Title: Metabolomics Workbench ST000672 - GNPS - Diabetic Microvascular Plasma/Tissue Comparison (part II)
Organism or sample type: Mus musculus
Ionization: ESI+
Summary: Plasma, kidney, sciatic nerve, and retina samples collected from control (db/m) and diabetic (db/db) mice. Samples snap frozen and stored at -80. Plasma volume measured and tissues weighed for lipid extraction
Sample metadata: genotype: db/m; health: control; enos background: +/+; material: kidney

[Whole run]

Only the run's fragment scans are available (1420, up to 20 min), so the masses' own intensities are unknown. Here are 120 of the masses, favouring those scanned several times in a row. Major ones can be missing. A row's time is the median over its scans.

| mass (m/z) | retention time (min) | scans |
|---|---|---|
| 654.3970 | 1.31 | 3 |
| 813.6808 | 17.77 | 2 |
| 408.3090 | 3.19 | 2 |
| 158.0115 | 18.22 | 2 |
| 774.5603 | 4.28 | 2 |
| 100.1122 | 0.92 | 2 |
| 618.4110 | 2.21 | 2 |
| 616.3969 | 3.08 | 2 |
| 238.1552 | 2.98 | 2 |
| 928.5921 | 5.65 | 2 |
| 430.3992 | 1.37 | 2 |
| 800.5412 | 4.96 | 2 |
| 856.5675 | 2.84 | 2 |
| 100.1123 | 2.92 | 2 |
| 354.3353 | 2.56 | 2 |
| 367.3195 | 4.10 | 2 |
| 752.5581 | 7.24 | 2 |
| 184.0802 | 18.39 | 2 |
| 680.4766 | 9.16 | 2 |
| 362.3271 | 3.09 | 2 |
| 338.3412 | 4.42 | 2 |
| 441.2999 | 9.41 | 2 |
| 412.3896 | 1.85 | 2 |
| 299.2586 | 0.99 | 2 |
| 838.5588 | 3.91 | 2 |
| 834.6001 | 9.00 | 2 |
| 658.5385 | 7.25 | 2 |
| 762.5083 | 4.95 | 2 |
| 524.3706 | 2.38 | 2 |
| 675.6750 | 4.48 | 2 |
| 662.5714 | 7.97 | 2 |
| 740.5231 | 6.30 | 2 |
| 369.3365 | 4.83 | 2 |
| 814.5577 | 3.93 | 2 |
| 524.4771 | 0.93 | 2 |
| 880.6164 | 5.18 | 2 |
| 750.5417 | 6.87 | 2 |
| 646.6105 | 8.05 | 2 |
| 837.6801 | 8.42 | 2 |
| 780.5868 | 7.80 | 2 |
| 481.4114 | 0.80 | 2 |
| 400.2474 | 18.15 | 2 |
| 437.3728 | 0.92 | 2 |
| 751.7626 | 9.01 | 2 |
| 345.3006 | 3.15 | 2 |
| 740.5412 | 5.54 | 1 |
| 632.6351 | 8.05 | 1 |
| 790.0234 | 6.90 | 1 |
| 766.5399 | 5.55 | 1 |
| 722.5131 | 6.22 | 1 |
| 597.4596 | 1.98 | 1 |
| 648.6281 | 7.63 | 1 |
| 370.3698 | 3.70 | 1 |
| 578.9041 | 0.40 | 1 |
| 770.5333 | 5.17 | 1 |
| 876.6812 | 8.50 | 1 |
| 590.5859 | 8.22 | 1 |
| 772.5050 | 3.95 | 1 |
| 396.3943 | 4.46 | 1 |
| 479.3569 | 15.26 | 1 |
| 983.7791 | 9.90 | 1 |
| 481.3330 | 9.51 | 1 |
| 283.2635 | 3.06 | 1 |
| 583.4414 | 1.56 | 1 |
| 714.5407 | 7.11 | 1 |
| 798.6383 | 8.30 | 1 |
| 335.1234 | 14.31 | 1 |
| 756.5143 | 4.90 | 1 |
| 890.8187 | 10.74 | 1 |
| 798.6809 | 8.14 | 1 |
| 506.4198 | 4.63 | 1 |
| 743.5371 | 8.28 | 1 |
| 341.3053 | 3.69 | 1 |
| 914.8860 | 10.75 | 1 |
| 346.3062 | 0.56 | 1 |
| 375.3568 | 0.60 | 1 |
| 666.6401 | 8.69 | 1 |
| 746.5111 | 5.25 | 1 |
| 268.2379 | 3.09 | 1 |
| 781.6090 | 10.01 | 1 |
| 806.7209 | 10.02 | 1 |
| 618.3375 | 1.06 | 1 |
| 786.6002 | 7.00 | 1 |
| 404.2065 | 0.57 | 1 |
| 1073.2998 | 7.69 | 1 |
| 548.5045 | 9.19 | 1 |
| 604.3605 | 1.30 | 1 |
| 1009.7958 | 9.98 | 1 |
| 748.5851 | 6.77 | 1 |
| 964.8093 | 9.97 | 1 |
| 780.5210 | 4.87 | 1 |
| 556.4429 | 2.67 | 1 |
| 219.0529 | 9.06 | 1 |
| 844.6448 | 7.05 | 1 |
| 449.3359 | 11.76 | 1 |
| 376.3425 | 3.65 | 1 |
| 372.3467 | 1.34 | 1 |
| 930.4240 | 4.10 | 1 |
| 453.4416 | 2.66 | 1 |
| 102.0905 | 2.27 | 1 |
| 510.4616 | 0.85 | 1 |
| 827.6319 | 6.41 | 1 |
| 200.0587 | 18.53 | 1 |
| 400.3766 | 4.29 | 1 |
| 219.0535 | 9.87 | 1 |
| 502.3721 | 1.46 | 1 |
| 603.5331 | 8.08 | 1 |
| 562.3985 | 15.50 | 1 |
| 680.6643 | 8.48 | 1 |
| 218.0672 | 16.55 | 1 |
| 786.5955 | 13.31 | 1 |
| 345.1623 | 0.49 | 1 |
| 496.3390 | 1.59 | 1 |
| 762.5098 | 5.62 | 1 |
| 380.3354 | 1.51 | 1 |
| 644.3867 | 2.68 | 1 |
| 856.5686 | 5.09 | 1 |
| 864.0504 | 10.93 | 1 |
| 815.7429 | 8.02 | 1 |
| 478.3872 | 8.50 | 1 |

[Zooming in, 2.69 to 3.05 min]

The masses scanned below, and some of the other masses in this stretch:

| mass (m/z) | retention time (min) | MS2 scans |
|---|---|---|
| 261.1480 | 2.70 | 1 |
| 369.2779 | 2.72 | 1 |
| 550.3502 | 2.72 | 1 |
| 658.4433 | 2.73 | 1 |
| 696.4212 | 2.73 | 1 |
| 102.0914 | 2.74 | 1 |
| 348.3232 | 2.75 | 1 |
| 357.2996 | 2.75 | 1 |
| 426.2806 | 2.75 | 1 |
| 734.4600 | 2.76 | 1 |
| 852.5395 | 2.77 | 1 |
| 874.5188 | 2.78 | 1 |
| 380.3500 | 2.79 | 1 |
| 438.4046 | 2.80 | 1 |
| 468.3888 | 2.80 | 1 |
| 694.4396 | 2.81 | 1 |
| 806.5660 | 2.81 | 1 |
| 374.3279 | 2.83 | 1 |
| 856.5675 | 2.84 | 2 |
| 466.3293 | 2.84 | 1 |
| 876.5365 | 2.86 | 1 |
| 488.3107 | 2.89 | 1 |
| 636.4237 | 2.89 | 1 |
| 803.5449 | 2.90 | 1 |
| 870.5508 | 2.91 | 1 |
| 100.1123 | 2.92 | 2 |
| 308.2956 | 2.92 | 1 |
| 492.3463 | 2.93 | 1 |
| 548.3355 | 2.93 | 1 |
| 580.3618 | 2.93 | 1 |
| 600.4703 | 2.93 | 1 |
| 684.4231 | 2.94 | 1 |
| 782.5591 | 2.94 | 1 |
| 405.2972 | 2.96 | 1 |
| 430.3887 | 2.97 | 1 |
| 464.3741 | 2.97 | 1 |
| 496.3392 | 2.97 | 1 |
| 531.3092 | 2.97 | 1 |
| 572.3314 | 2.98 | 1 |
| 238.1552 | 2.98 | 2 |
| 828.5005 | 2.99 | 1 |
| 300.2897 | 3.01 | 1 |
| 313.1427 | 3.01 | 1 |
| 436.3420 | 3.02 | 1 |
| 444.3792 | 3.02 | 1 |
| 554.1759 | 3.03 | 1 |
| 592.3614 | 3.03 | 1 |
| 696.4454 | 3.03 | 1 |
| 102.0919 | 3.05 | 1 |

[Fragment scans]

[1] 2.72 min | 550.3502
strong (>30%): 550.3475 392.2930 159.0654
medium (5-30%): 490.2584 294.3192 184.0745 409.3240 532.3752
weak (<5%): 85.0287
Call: Tentative composition C27H53NO8P+. Estimated probability 0.84. Class: Glycerophospholipids.
Peak formulas, by exact mass: 85.0287 C4H5O2+ | 159.0654 C7H11O4+ | 392.2930 C20H43NO4P+ | 550.3475 C27H53NO8P+ (precursor)

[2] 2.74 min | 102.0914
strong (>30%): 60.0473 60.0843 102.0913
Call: Tentative composition C5H12NO+.

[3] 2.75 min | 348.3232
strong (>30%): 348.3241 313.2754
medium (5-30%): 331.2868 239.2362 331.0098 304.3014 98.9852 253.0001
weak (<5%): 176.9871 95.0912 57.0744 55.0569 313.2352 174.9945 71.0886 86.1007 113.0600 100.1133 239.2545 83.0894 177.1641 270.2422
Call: Formula candidates: C23H42NO+ 0.22.

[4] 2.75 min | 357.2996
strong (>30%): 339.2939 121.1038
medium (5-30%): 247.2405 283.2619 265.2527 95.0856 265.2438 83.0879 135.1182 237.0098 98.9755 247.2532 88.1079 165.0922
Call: Small ions: 135.1182 C10H15+, 95.0856 C7H11+.

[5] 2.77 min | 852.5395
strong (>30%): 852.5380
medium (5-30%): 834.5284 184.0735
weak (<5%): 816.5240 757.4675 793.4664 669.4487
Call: C46H79NO11P+; most likely C46H78NO11P as [M+H]+. No structure assigned. Estimated probability 0.84. Class: Glycerophospholipids. Another ion of the same compound would help confirm this.
Peak formulas, by exact mass: 757.4675 C40H70O11P+ | 793.4664 C43H70O11P+ | 834.5284 C46H77NO10P+ | 852.5380 C46H79NO11P+ (precursor)

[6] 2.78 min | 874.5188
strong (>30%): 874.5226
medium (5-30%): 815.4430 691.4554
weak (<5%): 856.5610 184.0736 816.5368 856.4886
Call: Comes out with scan 5, and the two masses fit one molecule, C46H78NO11P, as [M+H]+ there and [M+Na]+ here. The ion is then C46H78NNaO11P+.

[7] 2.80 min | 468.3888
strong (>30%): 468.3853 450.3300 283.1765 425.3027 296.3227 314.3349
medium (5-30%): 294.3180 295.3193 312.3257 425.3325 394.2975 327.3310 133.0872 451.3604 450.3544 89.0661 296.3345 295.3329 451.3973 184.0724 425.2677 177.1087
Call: Ion formula C24H54NO7+; adduct and structure open. This scan alone may not settle the call.

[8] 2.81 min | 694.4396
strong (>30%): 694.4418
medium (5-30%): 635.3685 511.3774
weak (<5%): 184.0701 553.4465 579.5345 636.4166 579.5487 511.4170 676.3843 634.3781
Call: C36H66NNaO8P+; most likely C36H66NO8P as [M+Na]+. No structure assigned. Estimated probability 0.84. Class: Glycerophospholipids.
Peak formulas, by exact mass: 635.3685 C33H57NaO8P+ | 694.4418 C36H66NNaO8P+ (precursor)

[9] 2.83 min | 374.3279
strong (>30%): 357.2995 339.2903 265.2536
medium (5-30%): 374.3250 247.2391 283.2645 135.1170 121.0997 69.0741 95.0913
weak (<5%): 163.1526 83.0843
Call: Probably MG 18:1, C21H40O4, as [M+NH4]+. Estimated probability 0.90.
Peak formulas, by exact mass: 135.1170 C10H15+ | 265.2536 C18H33O+ | 283.2645 C18H35O2+ | 339.2903 C21H39O3+ | 357.2995 C21H41O4+ | 374.3250 C21H44NO4+ (precursor)

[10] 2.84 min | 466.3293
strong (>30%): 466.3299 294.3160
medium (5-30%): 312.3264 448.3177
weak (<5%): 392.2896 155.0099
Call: C23H49NO6P+; most likely C23H48NO6P as [M+H]+. No structure assigned. Estimated probability 0.98. Class: Glycerophospholipids.
Peak formulas, by exact mass: 155.0099 C3H8O5P+ | 294.3160 C20H40N+ | 312.3264 C20H42NO+ | 448.3177 C23H47NO5P+ | 466.3299 C23H49NO6P+ (precursor)

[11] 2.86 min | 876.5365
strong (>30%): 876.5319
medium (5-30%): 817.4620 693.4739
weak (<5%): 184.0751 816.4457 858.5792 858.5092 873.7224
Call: C46H80NNaO11P+; most likely C46H80NO11P as [M+Na]+. No structure assigned. Estimated probability 0.91. Class: Glycerophospholipids.
Possible structures for C46H80NO11P [M+Na]+ (probability): PC(18:4(6Z,9Z,12Z,15Z)/PGF1alpha), CCC=CCC=CCC=CCC=CCCCCC(=O)OCC(COP(=O)([O-])OCC[N+](C)(C)C)OC(=O)CCCCCCC1C(O)CC(O)C1C=CC(O)CCCCC, p=0.17 | CCCCCC=CCC=CCCCCCCCC(=O)OC(COC(=O)CCCC=CCC1C(O)CC(=O)C1C=CC(O)CCCCC)COP(=O)([O-])OCC[N+](C)(C)C, p=0.05 | CCCCCC=CCC=CCC=CCC(O)C(O)CCCC(=O)OC(COC(=O)CCCCCCCCc1oc(CCC)c(C)c1C)COP(=O)([O-])OCC[N+](C)(C)C, p=0.04 | CCCCCC=CCC=CCC=CCC(O)C(O)CCCC(=O)OCC(COP(=O)([O-])OCC[N+](C)(C)C)OC(=O)CCCCCCCCc1oc(CCC)c(C)c1C, p=0.04 | something else, p=0.70
Peak formulas, by exact mass: 817.4620 C43H71NaO11P+ | 876.5319 C46H80NNaO11P+ (precursor)

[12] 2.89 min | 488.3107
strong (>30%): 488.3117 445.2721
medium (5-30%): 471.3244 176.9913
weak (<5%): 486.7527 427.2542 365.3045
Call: Appears at about the same time as scan 10, and the two masses fit one molecule, C23H48NO6P, as [M+H]+ there and [M+Na]+ here. A weak lead: LPE O-18:1, C23H48NO6P, [M+Na]+. Estimated probability 0.69.
Peak formulas, by exact mass: 365.3045 C21H42NaO3+ | 445.2721 C21H43NaO6P+ | 488.3117 C23H48NNaO6P+ (precursor)

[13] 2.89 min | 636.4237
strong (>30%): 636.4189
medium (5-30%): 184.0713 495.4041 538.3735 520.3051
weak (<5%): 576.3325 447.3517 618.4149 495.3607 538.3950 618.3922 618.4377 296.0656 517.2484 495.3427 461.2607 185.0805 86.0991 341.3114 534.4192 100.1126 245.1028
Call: Neutral losses: H2O to 618.4149, C2H8NO4P to 495.4041.

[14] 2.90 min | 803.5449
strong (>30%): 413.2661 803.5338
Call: Tentative composition C48H76NaO8+. Estimated probability 0.81.
Peak formulas, by exact mass: 413.2661 C24H38NaO4+

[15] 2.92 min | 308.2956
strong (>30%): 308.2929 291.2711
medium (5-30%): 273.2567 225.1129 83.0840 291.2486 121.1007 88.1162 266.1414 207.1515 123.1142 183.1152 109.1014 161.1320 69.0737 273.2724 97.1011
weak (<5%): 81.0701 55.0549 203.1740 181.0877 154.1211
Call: Neutral losses: NH3 to 291.2711. Formula candidates: C20H38NO+ 0.80. If right, neutral C20H37NO, [M+H]+. Under C20H38NO+: fragment formulas: 291.2711 C20H35O+, 273.2567 C20H33+, 161.1320 C12H17+, 121.1007 C9H13+, 109.1014 C8H13+, 97.1011 C7H13+, 81.0701 C6H9+, 55.0549 C4H7+.

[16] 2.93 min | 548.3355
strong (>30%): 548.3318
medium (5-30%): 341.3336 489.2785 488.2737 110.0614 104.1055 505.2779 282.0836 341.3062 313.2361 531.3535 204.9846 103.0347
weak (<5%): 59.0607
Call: Small ions: 110.0614 C6H8NO+, 59.0607 C2H7N2+.

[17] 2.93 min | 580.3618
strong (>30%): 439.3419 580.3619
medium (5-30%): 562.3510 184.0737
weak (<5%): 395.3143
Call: Ion formula C28H55NO9P+; adduct and structure open. Estimated probability 0.99. Class: Glycerophospholipids.
Peak formulas, by exact mass: 395.3143 C24H43O4+ | 439.3419 C26H47O5+ | 562.3510 C28H53NO8P+ | 580.3619 C28H55NO9P+ (precursor)

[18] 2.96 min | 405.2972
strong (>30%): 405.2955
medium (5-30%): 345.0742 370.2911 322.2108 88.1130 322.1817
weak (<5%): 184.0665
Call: Ion formula C23H42NaO4+; adduct and structure open. Another ion of the same compound would help confirm this.

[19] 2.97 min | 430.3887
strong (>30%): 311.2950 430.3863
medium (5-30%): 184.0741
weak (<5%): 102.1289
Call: Formula candidates: C25H52NO4+ 0.83. Under C25H52NO4+: fragment formulas: 311.2950 C20H39O2+, 102.1289 C6H16N+.

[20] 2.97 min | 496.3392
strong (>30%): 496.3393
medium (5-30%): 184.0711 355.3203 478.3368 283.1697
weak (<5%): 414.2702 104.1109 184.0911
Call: Ion formula C24H51NO7P+; adduct and structure open. This scan alone may not settle the call.

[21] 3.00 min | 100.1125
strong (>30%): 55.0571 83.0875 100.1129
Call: Ion formula C6H14N+; adduct and structure open.

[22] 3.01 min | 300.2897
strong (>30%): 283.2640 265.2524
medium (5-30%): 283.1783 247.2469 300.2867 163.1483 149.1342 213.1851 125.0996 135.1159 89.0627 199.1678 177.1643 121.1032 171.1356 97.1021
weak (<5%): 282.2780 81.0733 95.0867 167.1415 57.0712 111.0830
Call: Probably FA 18:1, C18H34O2, as [M+NH4]+. This scan alone may not settle the call. Estimated probability 0.74.
Peak formulas, by exact mass: 57.0712 C4H9+ | 95.0867 C7H11+ | 97.1021 C7H13+ | 163.1483 C12H19+ | 213.1851 C13H25O2+ | 265.2524 C18H33O+ | 282.2780 C18H36NO+ | 283.2640 C18H35O2+

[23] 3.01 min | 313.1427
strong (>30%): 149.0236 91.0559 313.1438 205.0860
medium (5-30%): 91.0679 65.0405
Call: Likely Benzyl butyl phthalate, CCCCOC(=O)c1ccccc1C(=O)OCc1ccccc1 or a close isomer (C19H20O4, [M+H]+). Estimated probability 0.80. Class: Benzene and substituted derivatives. This scan alone may not settle the call.
Peak formulas, by exact mass: 149.0236 C8H5O3+ | 205.0860 C12H13O3+ | 313.1438 C19H21O4+ (precursor)

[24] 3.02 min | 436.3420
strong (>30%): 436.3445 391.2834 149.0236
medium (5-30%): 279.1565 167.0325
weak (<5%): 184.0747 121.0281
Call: C26H46NO4+; most likely C26H42O4 as [M+NH4]+. No structure assigned. Estimated probability 0.94. Class: Benzene and substituted derivatives.
Peak formulas, by exact mass: 121.0281 C7H5O2+ | 149.0236 C8H5O3+ | 391.2834 C24H39O4+ | 436.3445 C26H46NO4+ (precursor)

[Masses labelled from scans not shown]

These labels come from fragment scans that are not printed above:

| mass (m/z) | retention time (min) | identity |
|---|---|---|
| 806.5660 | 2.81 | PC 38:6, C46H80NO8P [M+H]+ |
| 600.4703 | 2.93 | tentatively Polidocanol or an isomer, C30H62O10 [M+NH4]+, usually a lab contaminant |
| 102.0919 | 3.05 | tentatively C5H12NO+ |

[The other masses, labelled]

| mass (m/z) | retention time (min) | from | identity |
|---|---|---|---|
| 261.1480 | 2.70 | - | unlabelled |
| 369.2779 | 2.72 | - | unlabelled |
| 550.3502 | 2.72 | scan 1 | tentatively C27H53NO8P+ |
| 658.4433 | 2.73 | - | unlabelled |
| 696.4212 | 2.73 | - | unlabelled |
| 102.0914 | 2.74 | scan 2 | tentatively C5H12NO+ |
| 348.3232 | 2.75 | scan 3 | unlabelled |
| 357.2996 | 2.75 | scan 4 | unlabelled |
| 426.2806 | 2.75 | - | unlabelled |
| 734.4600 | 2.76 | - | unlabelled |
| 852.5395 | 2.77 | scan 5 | probably C46H78NO11P [M+H]+ |
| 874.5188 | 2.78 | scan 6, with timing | probably [M+Na]+ of the molecule that gives 852.5395 (C46H78NO11P) |
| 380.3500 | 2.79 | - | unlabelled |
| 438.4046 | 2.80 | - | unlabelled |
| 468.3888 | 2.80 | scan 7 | probably C24H54NO7+ |
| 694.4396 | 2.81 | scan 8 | probably C36H66NO8P [M+Na]+ |
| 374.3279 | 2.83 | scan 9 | likely MG 18:1, C21H40O4 [M+NH4]+ |
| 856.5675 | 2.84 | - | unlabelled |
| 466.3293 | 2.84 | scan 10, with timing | probably [M+H]+ of the molecule that gives 488.3107 (tentatively LPE O-18:1) |
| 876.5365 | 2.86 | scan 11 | probably C46H80NO11P [M+Na]+ |
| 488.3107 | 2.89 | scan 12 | tentatively LPE O-18:1, C23H48NO6P [M+Na]+ |
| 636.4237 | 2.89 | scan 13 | unlabelled |
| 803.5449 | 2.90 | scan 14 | tentatively C48H76NaO8+ |
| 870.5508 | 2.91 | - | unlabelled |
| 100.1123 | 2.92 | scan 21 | probably C6H14N+ |
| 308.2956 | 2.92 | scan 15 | unlabelled |
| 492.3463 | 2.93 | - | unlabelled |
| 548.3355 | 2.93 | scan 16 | unlabelled |
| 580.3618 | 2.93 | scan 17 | C28H55NO9P+ |
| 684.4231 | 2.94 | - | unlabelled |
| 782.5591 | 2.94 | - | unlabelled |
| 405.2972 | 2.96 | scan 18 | probably C23H42NaO4+ |
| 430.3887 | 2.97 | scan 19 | unlabelled |
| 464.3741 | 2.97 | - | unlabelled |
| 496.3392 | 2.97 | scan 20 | probably C24H51NO7P+ |
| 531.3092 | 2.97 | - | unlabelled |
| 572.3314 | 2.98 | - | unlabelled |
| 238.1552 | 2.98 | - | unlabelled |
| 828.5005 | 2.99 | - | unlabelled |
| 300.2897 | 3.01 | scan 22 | likely FA 18:1, C18H34O2 [M+NH4]+ |
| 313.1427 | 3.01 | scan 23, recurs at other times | likely Benzyl butyl phthalate or an isomer, C19H20O4 [M+H]+, usually a lab contaminant (perhaps background, or a peak's tail) |
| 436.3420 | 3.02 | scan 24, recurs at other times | probably C26H42O4 [M+NH4]+ (perhaps background, or a peak's tail) |
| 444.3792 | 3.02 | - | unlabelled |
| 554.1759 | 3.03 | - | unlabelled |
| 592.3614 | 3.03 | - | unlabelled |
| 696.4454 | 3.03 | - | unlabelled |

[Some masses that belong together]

- At 2.77 min, 2 masses probably come from one molecule, C46H78NO11P: 852.5395 [M+H]+ and 874.5188 [M+Na]+.
- At 2.89 min, 2 masses probably come from one molecule, tentatively LPE O-18:1 (C23H48NO6P): 488.3107 [M+Na]+ and 466.3293 [M+H]+.